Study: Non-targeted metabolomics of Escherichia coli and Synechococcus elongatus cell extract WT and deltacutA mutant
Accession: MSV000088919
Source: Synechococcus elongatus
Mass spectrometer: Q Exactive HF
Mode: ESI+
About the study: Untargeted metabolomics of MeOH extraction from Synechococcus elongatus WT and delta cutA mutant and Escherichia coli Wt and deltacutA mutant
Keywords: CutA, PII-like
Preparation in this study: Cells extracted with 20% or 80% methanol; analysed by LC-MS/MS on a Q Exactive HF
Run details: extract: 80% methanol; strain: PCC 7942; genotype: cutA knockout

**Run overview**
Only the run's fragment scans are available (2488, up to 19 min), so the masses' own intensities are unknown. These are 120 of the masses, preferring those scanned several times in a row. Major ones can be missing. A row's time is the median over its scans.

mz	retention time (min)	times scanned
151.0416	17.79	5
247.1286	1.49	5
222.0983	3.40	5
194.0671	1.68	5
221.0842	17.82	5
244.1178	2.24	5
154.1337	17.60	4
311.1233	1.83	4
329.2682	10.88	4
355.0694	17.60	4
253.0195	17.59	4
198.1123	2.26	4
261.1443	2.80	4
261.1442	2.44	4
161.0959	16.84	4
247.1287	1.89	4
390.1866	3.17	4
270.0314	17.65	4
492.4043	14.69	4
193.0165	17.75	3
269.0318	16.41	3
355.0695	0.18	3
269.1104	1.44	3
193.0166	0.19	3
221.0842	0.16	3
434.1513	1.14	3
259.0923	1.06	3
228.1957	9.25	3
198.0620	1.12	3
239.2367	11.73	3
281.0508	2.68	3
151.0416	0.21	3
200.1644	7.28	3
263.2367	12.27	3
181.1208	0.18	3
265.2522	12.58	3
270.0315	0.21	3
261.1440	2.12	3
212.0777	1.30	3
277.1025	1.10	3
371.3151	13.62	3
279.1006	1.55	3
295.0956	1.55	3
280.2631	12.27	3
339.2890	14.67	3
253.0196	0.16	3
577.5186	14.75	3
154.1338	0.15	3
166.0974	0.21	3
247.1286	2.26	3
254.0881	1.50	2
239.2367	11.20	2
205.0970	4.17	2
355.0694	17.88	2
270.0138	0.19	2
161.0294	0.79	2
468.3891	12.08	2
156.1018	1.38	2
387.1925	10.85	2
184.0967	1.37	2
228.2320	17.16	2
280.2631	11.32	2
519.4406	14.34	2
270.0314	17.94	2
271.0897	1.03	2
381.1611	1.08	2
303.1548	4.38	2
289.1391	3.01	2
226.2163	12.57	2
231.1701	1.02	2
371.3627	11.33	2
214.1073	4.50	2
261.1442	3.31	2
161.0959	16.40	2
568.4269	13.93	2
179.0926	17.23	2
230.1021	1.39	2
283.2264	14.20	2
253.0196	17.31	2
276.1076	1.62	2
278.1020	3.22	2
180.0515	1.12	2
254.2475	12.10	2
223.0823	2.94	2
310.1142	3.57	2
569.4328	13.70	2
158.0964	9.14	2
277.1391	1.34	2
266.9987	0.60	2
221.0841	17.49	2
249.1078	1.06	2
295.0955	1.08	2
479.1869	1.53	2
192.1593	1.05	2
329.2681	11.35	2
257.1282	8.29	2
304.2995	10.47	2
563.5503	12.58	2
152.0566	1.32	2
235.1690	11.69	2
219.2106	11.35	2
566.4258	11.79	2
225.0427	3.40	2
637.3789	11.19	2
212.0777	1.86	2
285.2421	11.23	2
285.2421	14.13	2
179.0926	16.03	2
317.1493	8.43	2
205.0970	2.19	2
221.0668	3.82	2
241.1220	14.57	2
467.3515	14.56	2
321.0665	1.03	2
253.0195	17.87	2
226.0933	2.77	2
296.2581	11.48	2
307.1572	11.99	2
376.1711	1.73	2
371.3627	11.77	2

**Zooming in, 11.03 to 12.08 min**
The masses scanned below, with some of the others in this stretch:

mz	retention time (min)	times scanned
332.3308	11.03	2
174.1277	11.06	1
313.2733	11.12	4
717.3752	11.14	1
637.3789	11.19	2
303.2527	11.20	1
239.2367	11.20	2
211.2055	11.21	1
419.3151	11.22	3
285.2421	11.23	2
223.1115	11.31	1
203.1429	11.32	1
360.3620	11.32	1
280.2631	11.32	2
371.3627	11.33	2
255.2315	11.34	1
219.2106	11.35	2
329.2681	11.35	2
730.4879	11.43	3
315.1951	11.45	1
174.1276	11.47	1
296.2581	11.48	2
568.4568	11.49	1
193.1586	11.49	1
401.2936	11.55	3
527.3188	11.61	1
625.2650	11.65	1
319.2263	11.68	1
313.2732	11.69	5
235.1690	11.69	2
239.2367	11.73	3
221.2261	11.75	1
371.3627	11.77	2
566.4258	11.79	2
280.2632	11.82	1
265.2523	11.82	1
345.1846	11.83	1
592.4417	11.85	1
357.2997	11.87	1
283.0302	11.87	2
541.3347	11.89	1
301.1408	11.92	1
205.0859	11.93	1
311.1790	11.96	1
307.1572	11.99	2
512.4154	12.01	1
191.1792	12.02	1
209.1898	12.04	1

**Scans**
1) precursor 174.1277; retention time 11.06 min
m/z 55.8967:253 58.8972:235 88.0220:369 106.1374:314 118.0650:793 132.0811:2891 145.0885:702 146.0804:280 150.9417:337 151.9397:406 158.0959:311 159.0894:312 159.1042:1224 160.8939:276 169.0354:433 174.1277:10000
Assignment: C12H16N+; most likely C12H15N as [M+H]+. No structure assigned. This scan alone may not settle the call. Estimated probability 0.93.
Annotated peaks:
118.0650 = C8H8N+ loss of C4H8
132.0811 = C9H10N+ loss of C3H6
145.0885 = C10H11N+•
158.0959 = C11H12N+ loss of CH4
159.1042 = C11H13N+•
174.1277 = C12H16N+ precursor
Structure candidates for C12H15N [M+H]+, most likely first:
2,2,4-Trimethyl-1,2-dihydroquinoline, CC1=CC(C)(C)Nc2ccccc21 19%
none of these 81%

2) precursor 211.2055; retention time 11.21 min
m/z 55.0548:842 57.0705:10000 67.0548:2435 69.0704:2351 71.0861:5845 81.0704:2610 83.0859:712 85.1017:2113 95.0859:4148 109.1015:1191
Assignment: [M+H-H2O]+ of C14H28O2; a weak lead is Myristic acid, CCCCCCCCCCCCCC(=O)O or something close to it. Estimated probability 0.67. Likely class: Fatty Acyls.
Annotated peaks:
55.0548 = C4H7+
57.0705 = C4H9+
67.0548 = C5H7+
69.0704 = C5H9+
71.0861 = C5H11+
81.0704 = C6H9+
83.0859 = C6H11+
85.1017 = C6H13+
95.0859 = C7H11+
109.1015 = C8H13+

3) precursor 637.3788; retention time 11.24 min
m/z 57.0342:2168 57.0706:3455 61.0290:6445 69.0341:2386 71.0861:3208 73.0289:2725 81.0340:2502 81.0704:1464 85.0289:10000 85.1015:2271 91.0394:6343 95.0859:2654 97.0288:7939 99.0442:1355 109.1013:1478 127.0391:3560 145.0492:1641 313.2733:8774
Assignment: Best ion formula, uncertain: C31H57O13+.
Annotated peaks:
57.0342 = C3H5O+
57.0706 = C4H9+
61.0290 = C2H5O2+
69.0341 = C4H5O+
71.0861 = C5H11+
73.0289 = C3H5O2+
81.0340 = C5H5O+
81.0704 = C6H9+
85.0289 = C4H5O2+
85.1015 = C6H13+
91.0394 = C3H7O3+
95.0859 = C7H11+
97.0288 = C5H5O2+
99.0442 = C5H7O2+
109.1013 = C8H13+
127.0391 = C6H7O3+
145.0492 = C6H9O4+

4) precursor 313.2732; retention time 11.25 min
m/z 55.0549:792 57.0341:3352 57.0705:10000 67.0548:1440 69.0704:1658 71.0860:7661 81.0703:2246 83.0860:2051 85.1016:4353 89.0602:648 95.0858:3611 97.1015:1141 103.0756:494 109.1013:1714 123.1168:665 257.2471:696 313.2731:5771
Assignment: Likely the lipid MG 16:0 (C19H38O4, [M+H-H2O]+). Estimated probability 0.84.
Annotated peaks:
55.0549 = C4H7+
57.0341 = C3H5O+
57.0705 = C4H9+
67.0548 = C5H7+
69.0704 = C5H9+
71.0860 = C5H11+
81.0703 = C6H9+
83.0860 = C6H11+
85.1016 = C6H13+
95.0858 = C7H11+
97.1015 = C7H13+
103.0756 = C5H11O2+
109.1013 = C8H13+
123.1168 = C9H15+
257.2471 = C16H33O2+ loss of C3H4O
313.2731 = C19H37O3+ precursor

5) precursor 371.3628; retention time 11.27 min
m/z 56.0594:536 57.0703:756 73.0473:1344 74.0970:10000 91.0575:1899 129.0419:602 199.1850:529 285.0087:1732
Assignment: Best ion formula, uncertain: C22H47N2O2+. Estimated probability 0.78.
Annotated peaks:
57.0703 = C4H9+
74.0970 = C4H12N+

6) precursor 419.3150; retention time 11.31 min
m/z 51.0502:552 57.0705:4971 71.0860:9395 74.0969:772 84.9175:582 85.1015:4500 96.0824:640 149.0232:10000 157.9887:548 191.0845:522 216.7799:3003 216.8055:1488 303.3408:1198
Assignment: By mass alone: 149.0232 C8H5O3+, 85.1015 C6H13+, 74.0969 C4H12N+, 71.0860 C5H11+. Commonly read as 149.0232 (phthalate), though other structures fit.

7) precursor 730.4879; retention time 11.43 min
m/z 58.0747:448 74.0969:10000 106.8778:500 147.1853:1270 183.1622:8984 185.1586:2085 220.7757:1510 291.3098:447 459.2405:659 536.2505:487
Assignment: Tentative formulas, best first: C42H68NO9+, score 0.36. By mass alone: 74.0969 C4H12N+.

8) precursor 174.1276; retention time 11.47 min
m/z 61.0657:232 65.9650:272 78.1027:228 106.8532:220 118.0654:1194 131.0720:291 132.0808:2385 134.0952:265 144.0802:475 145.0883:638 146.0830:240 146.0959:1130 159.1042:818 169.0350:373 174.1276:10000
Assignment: [M+H]+ of C12H15N, probably 2,2,4-Trimethyl-1,2-dihydroquinoline, CC1=CC(C)(C)Nc2ccccc21. Estimated probability 0.83. Likely class: Quinolines and derivatives.
Annotated peaks:
118.0654 = C8H8N+ loss of C4H8
132.0808 = C9H10N+ loss of C3H6
144.0802 = C10H10N+ loss of C2H6
145.0883 = C10H11N+•
146.0959 = C10H12N+ loss of C2H4
159.1042 = C11H13N+•
174.1276 = C12H16N+ precursor
Structure candidates for C12H15N [M+H]+, most likely first:
2,2,4-Trimethyl-1,2-dihydroquinoline, CC1=CC(C)(C)Nc2ccccc21 83%
none of these 17%

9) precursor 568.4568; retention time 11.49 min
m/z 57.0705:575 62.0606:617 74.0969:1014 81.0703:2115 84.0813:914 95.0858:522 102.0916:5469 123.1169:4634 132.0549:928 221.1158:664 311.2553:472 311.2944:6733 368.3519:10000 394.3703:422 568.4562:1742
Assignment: C33H62NO6+; most likely C33H61NO6 as [M+H]+. No structure assigned. Estimated probability 0.97. Likely class: Fatty Acyls.
Annotated peaks:
57.0705 = C4H9+
62.0606 = C2H8NO+
74.0969 = C4H12N+
81.0703 = C6H9+
84.0813 = C5H10N+
95.0858 = C7H11+
102.0916 = C5H12NO+
123.1169 = C9H15+
311.2944 = C20H39O2+
568.4562 = C33H62NO6+ precursor
Structure candidates for C33H61NO6 [M+H]+, most likely first:
CCCCCCCCCCCCCCCCCC(=O)OCCN1C(C)(C)CC(OC(=O)CCC(=O)O)CC1(C)C (in silico) 22%
none of these 78%

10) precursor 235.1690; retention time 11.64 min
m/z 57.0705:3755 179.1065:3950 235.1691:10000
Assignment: [M+H]+ of C15H22O2, probably 3,5-Ditert-butyl-4-hydroxybenzaldehyde, CC(C)(C)c1cc(C=O)cc(C(C)(C)C)c1O. Estimated probability 0.88.
Annotated peaks:
57.0705 = C4H9+ (piece *C(C)(C)C)
179.1065 = C11H15O2+ (piece *c1cc(C=O)cc(C(C)(C)C)c1O)
235.1691 = C15H23O2+ precursor
Structure candidates for C15H22O2 [M+H]+, most likely first:
3,5-Ditert-butyl-4-hydroxybenzaldehyde, CC(C)(C)c1cc(C=O)cc(C(C)(C)C)c1O 88%
3,5-Di-tert-butylsalicylaldehyde, CC(C)(C)c1cc(C=O)c(O)c(C(C)(C)C)c1 6%
none of these 6%

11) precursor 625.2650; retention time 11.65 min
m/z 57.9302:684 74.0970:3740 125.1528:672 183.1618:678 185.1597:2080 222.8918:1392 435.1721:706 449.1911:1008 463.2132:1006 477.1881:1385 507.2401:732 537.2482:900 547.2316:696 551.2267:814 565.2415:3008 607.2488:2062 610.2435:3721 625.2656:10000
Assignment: The ion is C35H37N4O7+. This scan alone may not settle the call.

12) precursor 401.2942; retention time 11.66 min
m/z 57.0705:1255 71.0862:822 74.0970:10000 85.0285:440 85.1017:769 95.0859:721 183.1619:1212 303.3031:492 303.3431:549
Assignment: Tentative formulas, best first: C28H37N2+, score 0.17. By mass alone: 95.0859 C7H11+, 85.1017 C6H13+, 74.0970 C4H12N+, 57.0705 C4H9+.

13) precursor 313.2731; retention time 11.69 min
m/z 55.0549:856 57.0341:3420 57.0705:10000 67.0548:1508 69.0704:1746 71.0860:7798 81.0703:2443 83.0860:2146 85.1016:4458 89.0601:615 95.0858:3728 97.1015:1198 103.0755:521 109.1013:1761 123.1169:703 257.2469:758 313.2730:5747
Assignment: Likely the lipid MG 16:0 (C19H38O4, [M+H-H2O]+). Estimated probability 0.84.
Annotated peaks:
55.0549 = C4H7+
57.0341 = C3H5O+
57.0705 = C4H9+
67.0548 = C5H7+
69.0704 = C5H9+
71.0860 = C5H11+
81.0703 = C6H9+
83.0860 = C6H11+
85.1016 = C6H13+
95.0858 = C7H11+
97.1015 = C7H13+
103.0755 = C5H11O2+
109.1013 = C8H13+
123.1169 = C9H15+
313.2730 = C19H37O3+ precursor

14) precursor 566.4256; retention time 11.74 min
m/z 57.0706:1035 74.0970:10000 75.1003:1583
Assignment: Tentative formulas, best first: C29H60NO9+, score 0.36. By mass alone: 74.0970 C4H12N+.

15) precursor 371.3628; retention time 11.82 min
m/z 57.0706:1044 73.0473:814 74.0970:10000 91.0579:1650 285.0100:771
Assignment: Best ion formula, uncertain: C22H47N2O2+. Estimated probability 0.78.
Annotated peaks:
57.0706 = C4H9+
74.0970 = C4H12N+

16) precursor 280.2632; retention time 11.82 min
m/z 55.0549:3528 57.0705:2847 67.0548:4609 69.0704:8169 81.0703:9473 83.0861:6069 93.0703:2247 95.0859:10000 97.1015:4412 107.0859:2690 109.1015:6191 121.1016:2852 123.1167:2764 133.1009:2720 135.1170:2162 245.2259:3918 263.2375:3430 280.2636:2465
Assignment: A weak lead: FA 18:2 amide, C18H33NO, [M+H]+. Estimated probability 0.66.
Annotated peaks:
55.0549 = C4H7+
57.0705 = C4H9+
67.0548 = C5H7+
69.0704 = C5H9+
81.0703 = C6H9+
83.0861 = C6H11+
93.0703 = C7H9+
95.0859 = C7H11+
97.1015 = C7H13+
107.0859 = C8H11+
109.1015 = C8H13+
121.1016 = C9H13+
123.1167 = C9H15+
133.1009 = C10H13+
135.1170 = C10H15+
245.2259 = C18H29+ loss of H2O + NH3
263.2375 = C18H31O+ loss of NH3
280.2636 = C18H34NO+ precursor

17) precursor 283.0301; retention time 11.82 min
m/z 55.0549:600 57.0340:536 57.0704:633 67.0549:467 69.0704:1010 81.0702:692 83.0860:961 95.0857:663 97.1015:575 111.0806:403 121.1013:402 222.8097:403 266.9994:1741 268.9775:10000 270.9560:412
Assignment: Reads as inorganic or metal-containing ion. This scan alone may not settle the call. Estimated probability 0.78.

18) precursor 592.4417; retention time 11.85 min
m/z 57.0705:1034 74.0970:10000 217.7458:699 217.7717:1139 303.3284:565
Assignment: Tentative formulas, best first: C31H62NO9+, score 0.13. By mass alone: 74.0970 C4H12N+.

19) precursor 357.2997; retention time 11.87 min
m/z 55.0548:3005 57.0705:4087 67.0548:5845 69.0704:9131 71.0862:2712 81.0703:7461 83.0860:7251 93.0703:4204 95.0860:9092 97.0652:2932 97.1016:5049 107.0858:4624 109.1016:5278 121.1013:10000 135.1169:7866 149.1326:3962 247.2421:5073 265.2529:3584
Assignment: Lipid MG 18:1 (C21H40O4, [M+H]+); chains and positions are not fixed. Estimated probability 0.98.
Annotated peaks:
55.0548 = C4H7+
57.0705 = C4H9+
67.0548 = C5H7+
69.0704 = C5H9+
71.0862 = C5H11+
81.0703 = C6H9+
83.0860 = C6H11+
93.0703 = C7H9+
95.0860 = C7H11+
97.0652 = C6H9O+
97.1016 = C7H13+
107.0858 = C8H11+
109.1016 = C8H13+
121.1013 = C9H13+
135.1169 = C10H15+
149.1326 = C11H17+
247.2421 = C18H31+
265.2529 = C18H33O+ loss of C3H8O3

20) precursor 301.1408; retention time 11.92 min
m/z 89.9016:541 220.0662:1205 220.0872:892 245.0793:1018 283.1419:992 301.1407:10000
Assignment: Best ion formula, uncertain: C16H22NaO4+.

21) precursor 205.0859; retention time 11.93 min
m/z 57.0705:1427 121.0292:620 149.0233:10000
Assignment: [M+H-H2O]+ of C12H14O4; best candidate, uncertain: Monobutyl phthalate, CCCCOC(=O)c1ccccc1C(=O)O. Estimated probability 0.55. Likely class: Benzene and substituted derivatives.
Annotated peaks:
57.0705 = C4H9+
121.0292 = C7H5O2+ loss of C5H8O
149.0233 = C8H5O3+ loss of C4H8
Structure candidates for C12H14O4 [M+H-H2O]+, most likely first:
Monobutyl phthalate, CCCCOC(=O)c1ccccc1C(=O)O 55%
none of these 45%

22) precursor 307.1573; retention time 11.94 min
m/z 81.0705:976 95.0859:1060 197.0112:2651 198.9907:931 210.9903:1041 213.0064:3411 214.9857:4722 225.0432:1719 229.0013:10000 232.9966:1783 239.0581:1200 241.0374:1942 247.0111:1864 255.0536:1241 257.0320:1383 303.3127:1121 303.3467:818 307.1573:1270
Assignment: By mass alone: 95.0859 C7H11+, 81.0705 C6H9+.

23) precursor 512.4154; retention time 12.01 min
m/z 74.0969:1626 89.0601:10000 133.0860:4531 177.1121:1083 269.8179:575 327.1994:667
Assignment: C26H58NO8+; most likely C26H54O8 as [M+NH4]+. No structure assigned. Estimated probability 0.95. Likely class: Organooxygen compounds.
Annotated peaks:
89.0601 = C4H9O2+
133.0860 = C6H13O3+
177.1121 = C8H17O4+

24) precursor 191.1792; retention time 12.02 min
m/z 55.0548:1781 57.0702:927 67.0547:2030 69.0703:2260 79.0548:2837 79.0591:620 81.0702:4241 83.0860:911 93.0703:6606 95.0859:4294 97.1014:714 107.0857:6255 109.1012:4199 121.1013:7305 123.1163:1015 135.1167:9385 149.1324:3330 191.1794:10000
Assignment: The ion is C14H23+. Estimated probability 1.00.
Annotated peaks:
55.0548 = C4H7+
57.0702 = C4H9+
67.0547 = C5H7+
69.0703 = C5H9+
79.0548 = C6H7+
81.0702 = C6H9+
83.0860 = C6H11+
93.0703 = C7H9+ loss of C7H14
95.0859 = C7H11+ loss of C7H12
97.1014 = C7H13+ loss of C7H10
107.0857 = C8H11+ loss of C6H12
109.1012 = C8H13+ loss of C6H10
121.1013 = C9H13+ loss of C5H10
123.1163 = C9H15+ loss of C5H8
135.1167 = C10H15+ loss of C4H8
149.1324 = C11H17+ loss of C3H6
191.1794 = C14H23+ precursor

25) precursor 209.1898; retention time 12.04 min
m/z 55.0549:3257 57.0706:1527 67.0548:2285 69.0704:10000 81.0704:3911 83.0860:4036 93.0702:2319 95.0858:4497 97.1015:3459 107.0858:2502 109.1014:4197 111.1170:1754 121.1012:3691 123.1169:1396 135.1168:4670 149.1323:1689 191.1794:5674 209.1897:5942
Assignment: The ion is C14H25O+. Estimated probability 1.00. Likely class: Fatty Acyls.
Annotated peaks:
55.0549 = C4H7+
57.0706 = C4H9+
67.0548 = C5H7+
69.0704 = C5H9+
81.0704 = C6H9+
83.0860 = C6H11+
93.0702 = C7H9+
95.0858 = C7H11+
97.1015 = C7H13+
107.0858 = C8H11+
109.1014 = C8H13+
111.1170 = C8H15+ loss of C6H10O
121.1012 = C9H13+ loss of C5H12O
123.1169 = C9H15+ loss of C5H10O
135.1168 = C10H15+ loss of C4H10O
149.1323 = C11H17+ loss of C3H8O
191.1794 = C14H23+ loss of H2O
209.1897 = C14H25O+ precursor

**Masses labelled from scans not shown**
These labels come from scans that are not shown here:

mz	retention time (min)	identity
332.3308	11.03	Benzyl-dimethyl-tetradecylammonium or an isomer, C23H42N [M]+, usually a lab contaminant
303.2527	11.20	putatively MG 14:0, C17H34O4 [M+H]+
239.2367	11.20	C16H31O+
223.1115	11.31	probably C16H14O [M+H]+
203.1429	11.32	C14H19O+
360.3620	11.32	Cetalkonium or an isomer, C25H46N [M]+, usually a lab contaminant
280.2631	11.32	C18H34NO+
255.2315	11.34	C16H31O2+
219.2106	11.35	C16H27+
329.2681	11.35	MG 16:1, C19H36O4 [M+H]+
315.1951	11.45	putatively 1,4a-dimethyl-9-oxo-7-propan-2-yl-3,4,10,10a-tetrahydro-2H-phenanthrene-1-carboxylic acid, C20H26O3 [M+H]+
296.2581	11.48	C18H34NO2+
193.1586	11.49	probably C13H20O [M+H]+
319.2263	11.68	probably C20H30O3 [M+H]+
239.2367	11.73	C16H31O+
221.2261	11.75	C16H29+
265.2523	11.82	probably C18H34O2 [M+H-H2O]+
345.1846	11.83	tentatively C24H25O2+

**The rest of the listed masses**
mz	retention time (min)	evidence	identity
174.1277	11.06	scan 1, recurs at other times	probably C12H15N [M+H]+ (perhaps background, or a peak's tail)
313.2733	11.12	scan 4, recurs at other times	likely MG 16:0, C19H38O4 [M+H-H2O]+ (perhaps background, or a peak's tail)
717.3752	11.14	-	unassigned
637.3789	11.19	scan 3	tentatively C31H57O13+
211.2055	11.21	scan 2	tentatively Myristic acid or an isomer, C14H28O2 [M+H-H2O]+
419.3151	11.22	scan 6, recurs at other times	unassigned (perhaps background, or a peak's tail)
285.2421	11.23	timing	probably [M+H-H2O]+ of the molecule that gives 303.2527 (putatively MG 14:0)
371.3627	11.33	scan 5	tentatively C22H47N2O2+
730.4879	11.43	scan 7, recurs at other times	unassigned (perhaps background, or a peak's tail)
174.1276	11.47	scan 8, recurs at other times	likely 2,2,4-Trimethyl-1,2-dihydroquinoline, C12H15N [M+H]+, usually a lab contaminant (perhaps background, or a peak's tail)
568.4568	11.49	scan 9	probably C33H61NO6 [M+H]+
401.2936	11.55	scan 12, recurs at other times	unassigned (perhaps background, or a peak's tail)
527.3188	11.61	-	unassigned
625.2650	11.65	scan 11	probably C35H37N4O7+
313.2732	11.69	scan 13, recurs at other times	likely MG 16:0, C19H38O4 [M+H-H2O]+ (perhaps background, or a peak's tail)
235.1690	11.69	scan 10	likely 3,5-Ditert-butyl-4-hydroxybenzaldehyde, C15H22O2 [M+H]+, usually a lab contaminant
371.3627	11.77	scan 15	tentatively C22H47N2O2+
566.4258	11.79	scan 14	unassigned
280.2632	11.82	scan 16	tentatively FA 18:2 amide, C18H33NO [M+H]+
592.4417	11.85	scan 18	unassigned
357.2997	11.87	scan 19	MG 18:1, C21H40O4 [M+H]+
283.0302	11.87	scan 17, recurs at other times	probably an inorganic or metal-containing ion (perhaps background, or a peak's tail)
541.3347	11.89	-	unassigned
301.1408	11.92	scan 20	tentatively C16H22NaO4+
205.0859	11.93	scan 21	tentatively Monobutyl phthalate, C12H14O4 [M+H-H2O]+, usually a lab contaminant
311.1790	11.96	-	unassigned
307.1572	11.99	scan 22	unassigned
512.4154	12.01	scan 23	probably C26H54O8 [M+NH4]+
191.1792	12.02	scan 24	C14H23+
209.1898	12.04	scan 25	C14H25O+

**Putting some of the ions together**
- At 11.20 min, 2 masses probably come from one molecule, putatively MG 14:0 (C17H34O4): 303.2527 [M+H]+ and 285.2421 [M+H-H2O]+.